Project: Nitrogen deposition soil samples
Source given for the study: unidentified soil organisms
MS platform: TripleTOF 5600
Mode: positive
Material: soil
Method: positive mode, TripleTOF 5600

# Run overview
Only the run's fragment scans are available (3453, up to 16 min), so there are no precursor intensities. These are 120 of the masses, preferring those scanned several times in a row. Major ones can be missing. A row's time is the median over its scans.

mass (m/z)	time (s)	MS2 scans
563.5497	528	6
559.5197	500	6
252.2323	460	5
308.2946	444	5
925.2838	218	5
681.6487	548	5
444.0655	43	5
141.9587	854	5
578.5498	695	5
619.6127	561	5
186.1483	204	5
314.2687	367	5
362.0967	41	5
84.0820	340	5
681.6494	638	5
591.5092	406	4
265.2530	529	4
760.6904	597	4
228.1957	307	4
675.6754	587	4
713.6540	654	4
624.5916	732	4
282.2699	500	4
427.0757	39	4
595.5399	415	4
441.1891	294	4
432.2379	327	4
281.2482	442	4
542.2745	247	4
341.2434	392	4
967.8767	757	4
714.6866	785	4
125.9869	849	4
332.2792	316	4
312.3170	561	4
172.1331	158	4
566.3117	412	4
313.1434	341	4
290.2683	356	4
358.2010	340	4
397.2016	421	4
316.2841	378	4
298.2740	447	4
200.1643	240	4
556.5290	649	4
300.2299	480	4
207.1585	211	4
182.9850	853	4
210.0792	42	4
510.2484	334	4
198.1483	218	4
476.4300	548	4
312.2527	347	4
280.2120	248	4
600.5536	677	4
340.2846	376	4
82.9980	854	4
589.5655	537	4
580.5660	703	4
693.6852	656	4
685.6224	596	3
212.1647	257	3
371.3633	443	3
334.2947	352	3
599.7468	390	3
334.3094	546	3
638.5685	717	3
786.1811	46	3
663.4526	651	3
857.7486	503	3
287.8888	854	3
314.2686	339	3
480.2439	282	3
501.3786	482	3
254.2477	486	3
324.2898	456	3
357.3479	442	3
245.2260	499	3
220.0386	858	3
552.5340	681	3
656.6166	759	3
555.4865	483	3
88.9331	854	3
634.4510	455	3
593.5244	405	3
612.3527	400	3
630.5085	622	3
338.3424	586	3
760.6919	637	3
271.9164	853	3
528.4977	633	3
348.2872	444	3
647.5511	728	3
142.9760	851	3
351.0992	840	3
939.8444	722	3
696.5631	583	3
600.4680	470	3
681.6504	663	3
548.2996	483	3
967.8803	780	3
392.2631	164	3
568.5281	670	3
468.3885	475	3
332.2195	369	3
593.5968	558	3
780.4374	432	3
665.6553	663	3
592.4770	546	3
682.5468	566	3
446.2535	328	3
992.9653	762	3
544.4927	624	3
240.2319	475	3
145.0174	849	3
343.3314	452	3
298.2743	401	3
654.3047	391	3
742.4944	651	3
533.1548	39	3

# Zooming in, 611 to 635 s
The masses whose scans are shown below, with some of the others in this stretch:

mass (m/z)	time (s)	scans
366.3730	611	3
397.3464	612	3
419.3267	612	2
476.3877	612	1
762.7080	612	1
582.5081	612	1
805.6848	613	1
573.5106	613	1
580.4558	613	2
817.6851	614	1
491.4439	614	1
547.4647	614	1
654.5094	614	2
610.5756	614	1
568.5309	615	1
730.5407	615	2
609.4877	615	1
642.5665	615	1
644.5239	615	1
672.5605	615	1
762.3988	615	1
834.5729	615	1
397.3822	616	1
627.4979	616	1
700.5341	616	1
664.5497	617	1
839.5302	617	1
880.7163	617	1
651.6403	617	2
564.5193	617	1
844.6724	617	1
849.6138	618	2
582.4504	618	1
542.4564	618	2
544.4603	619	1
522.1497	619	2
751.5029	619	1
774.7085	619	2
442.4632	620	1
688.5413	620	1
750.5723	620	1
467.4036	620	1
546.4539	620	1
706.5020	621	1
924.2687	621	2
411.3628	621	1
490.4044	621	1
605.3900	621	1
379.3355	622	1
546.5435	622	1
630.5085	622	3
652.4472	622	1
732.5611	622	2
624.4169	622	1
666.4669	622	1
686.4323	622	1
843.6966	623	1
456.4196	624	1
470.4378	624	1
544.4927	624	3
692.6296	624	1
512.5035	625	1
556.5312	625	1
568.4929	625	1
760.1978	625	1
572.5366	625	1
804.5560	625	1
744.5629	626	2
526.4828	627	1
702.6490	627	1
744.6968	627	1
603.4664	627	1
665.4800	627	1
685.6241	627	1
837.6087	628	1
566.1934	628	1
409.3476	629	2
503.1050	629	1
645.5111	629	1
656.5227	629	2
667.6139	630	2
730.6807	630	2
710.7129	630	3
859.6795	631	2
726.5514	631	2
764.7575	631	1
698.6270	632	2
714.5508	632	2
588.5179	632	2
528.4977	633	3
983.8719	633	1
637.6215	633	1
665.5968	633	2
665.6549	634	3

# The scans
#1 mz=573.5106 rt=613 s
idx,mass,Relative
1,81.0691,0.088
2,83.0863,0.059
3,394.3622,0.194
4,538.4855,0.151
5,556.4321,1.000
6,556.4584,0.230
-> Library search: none. No confident formula. Fragments with one fitting formula: 83.0863 C6H11+, 81.0691 C6H9+.

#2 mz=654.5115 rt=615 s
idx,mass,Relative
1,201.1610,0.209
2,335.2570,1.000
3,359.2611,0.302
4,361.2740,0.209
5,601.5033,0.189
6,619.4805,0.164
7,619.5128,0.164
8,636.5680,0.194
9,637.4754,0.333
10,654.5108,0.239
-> Ion formula probably C41H68NO5+. Estimated probability 0.75.

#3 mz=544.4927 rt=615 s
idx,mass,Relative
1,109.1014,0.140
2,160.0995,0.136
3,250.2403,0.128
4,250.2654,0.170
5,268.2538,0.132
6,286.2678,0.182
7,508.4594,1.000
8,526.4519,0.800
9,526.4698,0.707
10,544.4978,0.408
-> Ion formula probably C32H66NO5+. A better scan would help confirm this. Much of the strong signal is not assigned to this ion.

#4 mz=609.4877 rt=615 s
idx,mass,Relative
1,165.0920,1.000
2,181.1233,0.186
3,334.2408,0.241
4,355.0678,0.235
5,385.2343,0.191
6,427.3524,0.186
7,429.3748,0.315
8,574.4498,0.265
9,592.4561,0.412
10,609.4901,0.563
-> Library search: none. No confident formula. Mass differences fit H2O + NH3 to 574.4498. Fragments with one fitting formula: 165.0920 C10H13O2+.

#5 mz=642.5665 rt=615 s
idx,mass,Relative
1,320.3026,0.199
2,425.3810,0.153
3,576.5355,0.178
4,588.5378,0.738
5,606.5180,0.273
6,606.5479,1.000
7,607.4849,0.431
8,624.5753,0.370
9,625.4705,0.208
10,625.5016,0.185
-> Ion formula probably C38H76NO6+. Estimated probability 0.84.

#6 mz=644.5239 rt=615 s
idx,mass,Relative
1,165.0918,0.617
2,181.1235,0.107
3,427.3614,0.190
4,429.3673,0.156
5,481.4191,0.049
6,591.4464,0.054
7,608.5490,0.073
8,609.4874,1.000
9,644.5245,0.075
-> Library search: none. No confident formula. Mass differences fit H2O + NH3 to 609.4874. Fragments with one fitting formula: 165.0918 C10H13O2+.

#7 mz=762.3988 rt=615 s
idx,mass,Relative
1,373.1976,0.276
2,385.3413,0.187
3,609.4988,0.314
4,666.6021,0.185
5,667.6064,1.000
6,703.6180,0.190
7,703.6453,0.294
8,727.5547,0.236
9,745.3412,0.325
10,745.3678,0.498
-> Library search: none. No confident formula.

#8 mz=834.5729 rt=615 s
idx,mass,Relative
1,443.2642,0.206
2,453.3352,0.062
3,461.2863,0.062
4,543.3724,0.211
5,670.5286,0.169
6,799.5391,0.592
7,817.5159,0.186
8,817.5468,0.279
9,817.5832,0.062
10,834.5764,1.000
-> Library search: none. No confident formula. Mass differences fit NH3 to 817.5468, H2O + NH3 to 799.5391.

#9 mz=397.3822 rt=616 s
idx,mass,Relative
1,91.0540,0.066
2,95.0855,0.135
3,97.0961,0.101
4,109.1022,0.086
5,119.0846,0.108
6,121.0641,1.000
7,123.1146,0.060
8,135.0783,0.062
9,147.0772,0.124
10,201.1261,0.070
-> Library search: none. No confident formula. Fragments with one fitting formula: 109.1022 C8H13+, 95.0855 C7H11+, 91.0540 C7H7+.

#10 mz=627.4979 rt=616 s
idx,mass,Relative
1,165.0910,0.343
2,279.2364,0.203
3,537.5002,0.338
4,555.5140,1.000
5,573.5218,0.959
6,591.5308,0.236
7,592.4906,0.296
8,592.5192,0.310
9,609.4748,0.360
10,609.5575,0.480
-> Ion formula probably C40H67O5+.

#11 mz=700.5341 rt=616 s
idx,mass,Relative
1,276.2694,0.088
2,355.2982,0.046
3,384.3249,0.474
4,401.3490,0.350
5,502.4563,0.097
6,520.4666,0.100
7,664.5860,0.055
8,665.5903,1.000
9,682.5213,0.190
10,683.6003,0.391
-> Ion formula probably C39H74NO9+. Much of the strong signal is not assigned to this ion.

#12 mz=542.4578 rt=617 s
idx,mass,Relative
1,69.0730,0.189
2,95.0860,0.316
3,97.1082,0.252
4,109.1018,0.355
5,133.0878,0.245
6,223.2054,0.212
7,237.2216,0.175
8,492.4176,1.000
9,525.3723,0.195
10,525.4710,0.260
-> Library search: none. Tentative formulas, best first: C35H60NO3+, score 0.57. Top candidate: [M+H]+ of C35H59NO3. Fragments with one fitting formula: 109.1018 C8H13+, 95.0860 C7H11+.

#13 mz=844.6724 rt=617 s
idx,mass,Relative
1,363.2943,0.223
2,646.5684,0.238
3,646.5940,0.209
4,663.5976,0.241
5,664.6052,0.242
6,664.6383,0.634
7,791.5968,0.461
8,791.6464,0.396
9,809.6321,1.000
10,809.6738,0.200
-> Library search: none. No confident formula. Mass differences fit H2O + NH3 to 809.6321, C6H12O6 to 664.6052.

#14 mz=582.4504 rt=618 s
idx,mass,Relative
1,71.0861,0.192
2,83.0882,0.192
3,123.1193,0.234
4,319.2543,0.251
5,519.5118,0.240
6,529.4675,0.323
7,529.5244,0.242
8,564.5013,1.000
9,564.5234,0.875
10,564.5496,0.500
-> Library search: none. No confident formula. Fragments with one fitting formula: 71.0861 C5H11+.

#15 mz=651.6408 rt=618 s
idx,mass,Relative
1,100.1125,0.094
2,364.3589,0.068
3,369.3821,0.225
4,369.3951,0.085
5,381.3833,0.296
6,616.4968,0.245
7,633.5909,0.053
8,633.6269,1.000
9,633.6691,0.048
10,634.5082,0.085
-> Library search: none. Tentative formulas, best first: C41H83N2O3+, score 0.92. Top candidate: [M+H]+ of C41H82N2O3. Fragments with one fitting formula: 100.1125 C6H14N+.

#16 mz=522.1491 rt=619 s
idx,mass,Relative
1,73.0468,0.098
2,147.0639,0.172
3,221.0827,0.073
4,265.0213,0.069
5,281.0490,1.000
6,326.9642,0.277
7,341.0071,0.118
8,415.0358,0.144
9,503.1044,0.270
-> Reads as siloxane background ion. Estimated probability 0.95.

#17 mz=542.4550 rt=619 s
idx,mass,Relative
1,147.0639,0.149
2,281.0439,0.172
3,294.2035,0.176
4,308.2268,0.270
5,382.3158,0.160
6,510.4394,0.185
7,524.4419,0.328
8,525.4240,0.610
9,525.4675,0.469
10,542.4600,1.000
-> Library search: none. No confident formula. Mass differences fit H2O to 524.4419.

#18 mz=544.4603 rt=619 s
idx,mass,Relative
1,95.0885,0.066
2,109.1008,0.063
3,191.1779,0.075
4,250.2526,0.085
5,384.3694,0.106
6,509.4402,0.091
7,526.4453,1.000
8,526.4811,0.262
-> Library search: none. Tentative formulas, best first: C31H62NO6+, score 0.11. Fragments with one fitting formula: 109.1008 C8H13+.

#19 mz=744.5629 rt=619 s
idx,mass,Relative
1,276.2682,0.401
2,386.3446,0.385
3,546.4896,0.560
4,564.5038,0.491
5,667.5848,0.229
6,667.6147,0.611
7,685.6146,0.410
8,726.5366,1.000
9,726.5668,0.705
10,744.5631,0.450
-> Fragments: 546.4896 C35H64NO3+, 276.2682 C19H34N+. Ion formula probably C41H78NO10+.

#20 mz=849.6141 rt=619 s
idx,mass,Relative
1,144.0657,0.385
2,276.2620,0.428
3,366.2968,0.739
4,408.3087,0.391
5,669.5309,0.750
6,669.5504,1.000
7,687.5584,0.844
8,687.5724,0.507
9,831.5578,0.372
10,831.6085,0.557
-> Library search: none. No confident formula. Mass differences fit C6H10O5 to 687.5584, C6H12O6 to 669.5504. Fragments with one fitting formula: 144.0657 C6H10NO3+.

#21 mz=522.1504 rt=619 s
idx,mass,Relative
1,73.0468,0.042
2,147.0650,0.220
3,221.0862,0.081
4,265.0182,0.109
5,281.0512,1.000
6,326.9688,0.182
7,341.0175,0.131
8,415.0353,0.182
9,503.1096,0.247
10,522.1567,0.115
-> Reads as siloxane background ion. Estimated probability 0.95.

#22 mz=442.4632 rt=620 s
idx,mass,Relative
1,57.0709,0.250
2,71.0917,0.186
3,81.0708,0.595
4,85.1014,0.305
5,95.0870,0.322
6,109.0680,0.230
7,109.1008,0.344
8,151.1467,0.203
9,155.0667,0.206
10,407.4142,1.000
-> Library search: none. Tentative formulas, best first: C28H60NO2+, score 0.50. Top candidate: [M+H]+ of C28H59NO2. Assuming C28H60NO2+: fragments: 109.1008 C8H13+, 85.1014 C6H13+, 81.0708 C6H9+, 57.0709 C4H9+.

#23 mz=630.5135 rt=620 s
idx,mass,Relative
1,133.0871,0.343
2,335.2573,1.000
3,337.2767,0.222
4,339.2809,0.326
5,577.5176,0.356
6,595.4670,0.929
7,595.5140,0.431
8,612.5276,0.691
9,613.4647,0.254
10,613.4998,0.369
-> Ion formula probably C39H68NO5+. A better scan would help confirm this.

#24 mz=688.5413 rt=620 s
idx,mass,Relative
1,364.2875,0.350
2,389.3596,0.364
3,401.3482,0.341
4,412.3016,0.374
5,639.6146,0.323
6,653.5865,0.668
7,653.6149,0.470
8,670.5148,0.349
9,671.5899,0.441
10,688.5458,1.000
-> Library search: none. No confident formula.

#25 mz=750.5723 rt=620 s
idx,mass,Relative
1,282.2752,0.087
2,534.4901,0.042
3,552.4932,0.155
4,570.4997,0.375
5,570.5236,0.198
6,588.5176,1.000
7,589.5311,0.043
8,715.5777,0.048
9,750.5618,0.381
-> Tentatively the lipid HexCer 34:0;O5 (C40H79NO11, [M+H]+). Estimated probability 0.78.

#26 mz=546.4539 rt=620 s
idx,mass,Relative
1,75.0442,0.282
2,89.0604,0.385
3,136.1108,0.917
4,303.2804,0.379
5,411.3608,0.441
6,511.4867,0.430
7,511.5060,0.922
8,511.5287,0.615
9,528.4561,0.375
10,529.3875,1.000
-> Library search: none. No confident formula. Fragments with one fitting formula: 89.0604 C4H9O2+, 75.0442 C3H7O2+. Often a marker: 89.0604 (polyethylene glycol unit); isomers are possible.

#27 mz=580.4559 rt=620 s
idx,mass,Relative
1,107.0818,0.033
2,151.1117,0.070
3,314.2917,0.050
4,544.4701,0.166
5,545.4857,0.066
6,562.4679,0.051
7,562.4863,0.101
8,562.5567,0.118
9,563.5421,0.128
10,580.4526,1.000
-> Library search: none. No confident formula.

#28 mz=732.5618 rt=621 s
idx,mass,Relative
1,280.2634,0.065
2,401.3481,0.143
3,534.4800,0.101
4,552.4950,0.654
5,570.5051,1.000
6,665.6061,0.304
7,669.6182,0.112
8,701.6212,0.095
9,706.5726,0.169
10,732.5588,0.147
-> Elutes with scan 25, and the two masses fit one molecule, C40H79NO11, as [M+H]+ there and [M+H-H2O]+ here. From this scan alone: Peaks explained: 570.5051 C34H68NO5+, 552.4950 C34H66NO4+, 280.2634 C18H34NO+. Tentatively the lipid HexCer 34:1;O4 (C40H77NO10, [M+H]+). Estimated probability 0.50.

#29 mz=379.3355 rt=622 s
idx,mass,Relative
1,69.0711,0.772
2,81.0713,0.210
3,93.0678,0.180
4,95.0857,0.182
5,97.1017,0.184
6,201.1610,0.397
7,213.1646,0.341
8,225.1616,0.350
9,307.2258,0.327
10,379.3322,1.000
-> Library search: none. No confident formula. Fragments with one fitting formula: 97.1017 C7H13+, 95.0857 C7H11+.

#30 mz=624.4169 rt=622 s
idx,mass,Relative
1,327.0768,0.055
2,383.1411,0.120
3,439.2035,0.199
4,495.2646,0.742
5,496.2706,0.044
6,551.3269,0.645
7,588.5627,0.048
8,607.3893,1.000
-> Fragments: 607.3893 C38H56O4P+, 551.3269 C34H48O4P+, 495.2646 C30H40O4P+, 439.2035 C26H32O4P+, 383.1411 C22H24O4P+, 327.0768 C18H16O4P+. Ion formula probably C38H59NO4P+. Estimated probability 0.64.
Candidates for C38H55O4P [M+NH4]+, with the chance of each:
  CC(C)(C)c1ccc(OP(=O)(Oc2ccc(C(C)(C)C)cc2C(C)(C)C)Oc2ccc(C(C)(C)C)cc2C(C)(C)C)cc1 (in silico), p=0.17
  something else, p=0.83

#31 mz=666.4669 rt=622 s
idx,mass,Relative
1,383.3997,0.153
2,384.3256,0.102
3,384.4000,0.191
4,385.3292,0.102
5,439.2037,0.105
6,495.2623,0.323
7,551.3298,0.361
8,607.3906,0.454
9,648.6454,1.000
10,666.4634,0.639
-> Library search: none. No confident formula. Mass differences fit C3H9N to 607.3906.

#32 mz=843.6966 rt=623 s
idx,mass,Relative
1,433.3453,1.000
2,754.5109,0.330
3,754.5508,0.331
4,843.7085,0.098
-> Composition C58H92NaO2+; not identified further. This ion alone may not settle the call. Estimated probability 0.96.

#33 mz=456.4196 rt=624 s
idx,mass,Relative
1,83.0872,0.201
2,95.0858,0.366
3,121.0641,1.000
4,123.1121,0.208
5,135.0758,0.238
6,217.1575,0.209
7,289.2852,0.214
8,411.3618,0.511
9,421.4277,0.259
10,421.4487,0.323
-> Ion formula probably C31H54NO+. Estimated probability 0.86.
Candidates, with the chance of each:
  CC(C)CCCC(C)C1CCC2C3CCC4CC(=O)C(=CCN(C)C)CC4(C)C3CCC12C as [M+H]+, p=0.06
  CCCCCCCCCCCCCCCCCCCCCCC(=O)NCCc1ccc(O)cc1 as [M+H-H2O]+ (in silico), p=0.04
  something else, p=0.90

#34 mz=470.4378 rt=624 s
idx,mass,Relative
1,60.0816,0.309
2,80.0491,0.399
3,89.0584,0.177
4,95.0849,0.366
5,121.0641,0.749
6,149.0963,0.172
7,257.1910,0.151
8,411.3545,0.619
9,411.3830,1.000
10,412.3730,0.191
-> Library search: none. No confident formula. Fragments with one fitting formula: 95.0849 C7H11+, 80.0491 C5H6N+, 60.0816 C3H10N+.

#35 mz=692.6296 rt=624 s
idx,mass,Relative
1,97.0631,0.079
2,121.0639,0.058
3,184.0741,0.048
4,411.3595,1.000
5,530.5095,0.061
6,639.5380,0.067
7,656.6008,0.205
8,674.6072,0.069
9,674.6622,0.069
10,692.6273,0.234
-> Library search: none. Tentative formulas, best first: C42H82N3O4+, score 0.28.

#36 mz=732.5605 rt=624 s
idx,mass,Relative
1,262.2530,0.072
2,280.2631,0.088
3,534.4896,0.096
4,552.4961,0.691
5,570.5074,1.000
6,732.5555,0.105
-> Appears at about the same time as scan 25, and the two masses fit one molecule, C40H79NO11, as [M+H]+ there and [M+H-H2O]+ here. Going by this scan only: Tentatively the lipid HexCer 34:1;O4 (C40H77NO10, [M+H]+). Estimated probability 0.52.

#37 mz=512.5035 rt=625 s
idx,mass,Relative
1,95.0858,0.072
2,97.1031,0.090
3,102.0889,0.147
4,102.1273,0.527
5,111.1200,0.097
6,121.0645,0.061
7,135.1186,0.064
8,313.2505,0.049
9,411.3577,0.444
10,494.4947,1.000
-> Composition C32H66NO3+; not identified further. Estimated probability 0.98.

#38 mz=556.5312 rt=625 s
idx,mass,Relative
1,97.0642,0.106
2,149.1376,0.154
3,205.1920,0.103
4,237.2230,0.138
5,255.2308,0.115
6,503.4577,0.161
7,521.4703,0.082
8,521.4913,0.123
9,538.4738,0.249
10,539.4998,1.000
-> Ion C34H70NO4+, likely [M+NH4]+ of C34H66O4; structure open. Estimated probability 0.86.
Candidates for C34H66O4 [M+NH4]+, with the chance of each:
  3-octadecanoyloxyhexadecanoic acid, CCCCCCCCCCCCCCCCCC(=O)OC(CCCCCCCCCCCCC)CC(=O)O, p=0.12
  FAHFA 34:0, CCCCCCCCCCCCCCCC(=O)OC(CCCCCCCCC)CCCCCCCC(=O)O, p=0.08
  3-icosanoyloxytetradecanoic acid, CCCCCCCCCCCCCCCCCCCC(=O)OC(CCCCCCCCCCC)CC(=O)O, p=0.06
  2-icosanoyloxytetradecanoic acid, CCCCCCCCCCCCCCCCCCCC(=O)OC(CCCCCCCCCCCC)C(=O)O, p=0.05
  2-octadecanoyloxyhexadecanoic acid, CCCCCCCCCCCCCCCCCC(=O)OC(CCCCCCCCCCCCCC)C(=O)O, p=0.05
  something else, p=0.64

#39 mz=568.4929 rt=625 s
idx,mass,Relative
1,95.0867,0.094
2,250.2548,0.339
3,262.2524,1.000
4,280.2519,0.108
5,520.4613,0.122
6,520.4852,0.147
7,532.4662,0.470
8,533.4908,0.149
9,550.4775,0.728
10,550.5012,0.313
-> Ion formula probably C34H66NO5+. A better scan would help confirm this.

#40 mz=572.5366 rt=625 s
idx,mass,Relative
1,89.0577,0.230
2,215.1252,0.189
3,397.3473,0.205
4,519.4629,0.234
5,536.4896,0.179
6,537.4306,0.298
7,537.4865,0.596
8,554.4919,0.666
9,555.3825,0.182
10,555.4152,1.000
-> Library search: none. No confident formula.

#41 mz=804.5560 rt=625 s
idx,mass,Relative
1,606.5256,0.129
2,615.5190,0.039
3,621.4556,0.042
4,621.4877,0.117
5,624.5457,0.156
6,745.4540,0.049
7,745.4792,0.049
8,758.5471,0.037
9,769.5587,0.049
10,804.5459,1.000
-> Ion C46H79NO8P+, likely [M+H-H2O]+ of C46H80NO9P; structure open. A better scan would help confirm this. Estimated probability 0.72.

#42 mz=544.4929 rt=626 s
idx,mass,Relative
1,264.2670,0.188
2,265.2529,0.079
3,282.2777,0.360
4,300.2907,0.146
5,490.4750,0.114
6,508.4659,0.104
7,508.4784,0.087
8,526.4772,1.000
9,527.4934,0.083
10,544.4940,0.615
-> Composition C32H66NO5+; not identified further. This ion alone may not settle the call.

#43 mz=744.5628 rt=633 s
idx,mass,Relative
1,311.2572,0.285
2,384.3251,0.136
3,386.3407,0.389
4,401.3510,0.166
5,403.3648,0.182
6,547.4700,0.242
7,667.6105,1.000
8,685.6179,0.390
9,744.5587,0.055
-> Peaks explained: 547.4700 C35H63O4+, 386.3407 C26H44NO+, 384.3251 C26H42NO+, 311.2572 C19H35O3+. The ion is best explained as C41H78NO10+.

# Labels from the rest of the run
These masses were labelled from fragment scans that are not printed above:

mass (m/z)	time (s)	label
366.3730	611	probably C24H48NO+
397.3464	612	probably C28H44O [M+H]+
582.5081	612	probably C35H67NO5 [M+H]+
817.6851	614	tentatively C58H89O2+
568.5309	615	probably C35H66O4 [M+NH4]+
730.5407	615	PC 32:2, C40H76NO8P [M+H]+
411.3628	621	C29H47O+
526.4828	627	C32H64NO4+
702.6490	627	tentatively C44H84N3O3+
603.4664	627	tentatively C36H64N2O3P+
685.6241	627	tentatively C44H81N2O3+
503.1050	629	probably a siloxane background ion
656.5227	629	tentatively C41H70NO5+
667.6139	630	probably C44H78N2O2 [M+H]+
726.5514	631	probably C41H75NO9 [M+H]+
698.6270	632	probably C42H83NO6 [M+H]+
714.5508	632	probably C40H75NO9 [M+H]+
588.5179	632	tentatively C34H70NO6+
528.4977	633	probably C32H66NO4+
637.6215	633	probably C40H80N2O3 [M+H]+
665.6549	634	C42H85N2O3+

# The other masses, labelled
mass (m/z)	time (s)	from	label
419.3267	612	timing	probably [M+Na]+ of the molecule that gives 397.3464 (C28H44O)
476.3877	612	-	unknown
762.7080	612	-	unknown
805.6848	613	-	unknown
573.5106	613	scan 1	unknown
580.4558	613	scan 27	unknown
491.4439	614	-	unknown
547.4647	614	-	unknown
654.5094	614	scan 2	tentatively C41H68NO5+
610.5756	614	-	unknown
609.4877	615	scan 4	unknown
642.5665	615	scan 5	tentatively C38H76NO6+
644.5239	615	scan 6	unknown
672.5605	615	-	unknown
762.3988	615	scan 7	unknown
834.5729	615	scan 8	unknown
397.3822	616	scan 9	unknown
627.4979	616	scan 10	tentatively C40H67O5+
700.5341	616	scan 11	tentatively C39H74NO9+ (the spectrum may be mixed)
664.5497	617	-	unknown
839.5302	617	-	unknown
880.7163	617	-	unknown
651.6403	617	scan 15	unknown
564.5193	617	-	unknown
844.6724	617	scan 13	unknown
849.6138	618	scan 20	unknown
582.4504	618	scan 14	unknown
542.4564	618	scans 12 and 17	unknown
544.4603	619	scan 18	unknown
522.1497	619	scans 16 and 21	probably a siloxane background ion
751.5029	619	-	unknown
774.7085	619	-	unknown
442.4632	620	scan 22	unknown
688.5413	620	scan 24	unknown
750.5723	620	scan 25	tentatively HexCer 34:0;O5, C40H79NO11 [M+H]+
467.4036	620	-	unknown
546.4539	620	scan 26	unknown
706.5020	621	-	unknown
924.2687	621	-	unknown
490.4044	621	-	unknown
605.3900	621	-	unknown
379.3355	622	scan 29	unknown
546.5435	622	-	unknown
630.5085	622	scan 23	tentatively C39H68NO5+
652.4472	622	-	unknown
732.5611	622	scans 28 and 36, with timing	tentatively HexCer 34:1;O4, C40H77NO10 [M+H]+, though it may just be [M+H-H2O]+ of the molecule that gives 750.5723 (tentatively HexCer 34:0;O5)
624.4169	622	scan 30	tentatively C38H59NO4P+
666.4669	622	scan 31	unknown
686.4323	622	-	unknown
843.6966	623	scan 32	probably C58H92NaO2+
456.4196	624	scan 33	tentatively C31H54NO+
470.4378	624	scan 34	unknown
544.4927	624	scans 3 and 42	tentatively C32H66NO5+ (the spectrum may be mixed)
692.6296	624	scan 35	unknown
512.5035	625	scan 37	C32H66NO3+
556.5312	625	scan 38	probably C34H66O4 [M+NH4]+
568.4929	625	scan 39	tentatively C34H66NO5+
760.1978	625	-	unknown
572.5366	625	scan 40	unknown
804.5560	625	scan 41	probably C46H80NO9P [M+H-H2O]+
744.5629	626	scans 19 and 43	tentatively C41H78NO10+
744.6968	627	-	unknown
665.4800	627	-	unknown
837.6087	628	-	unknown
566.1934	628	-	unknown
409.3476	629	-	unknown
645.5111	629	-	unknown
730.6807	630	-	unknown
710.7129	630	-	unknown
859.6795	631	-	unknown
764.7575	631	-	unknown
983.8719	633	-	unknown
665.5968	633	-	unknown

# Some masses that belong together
- At 612 s, 2 masses probably come from one molecule, C28H44O: 397.3464 [M+H]+ and 419.3267 [M+Na]+.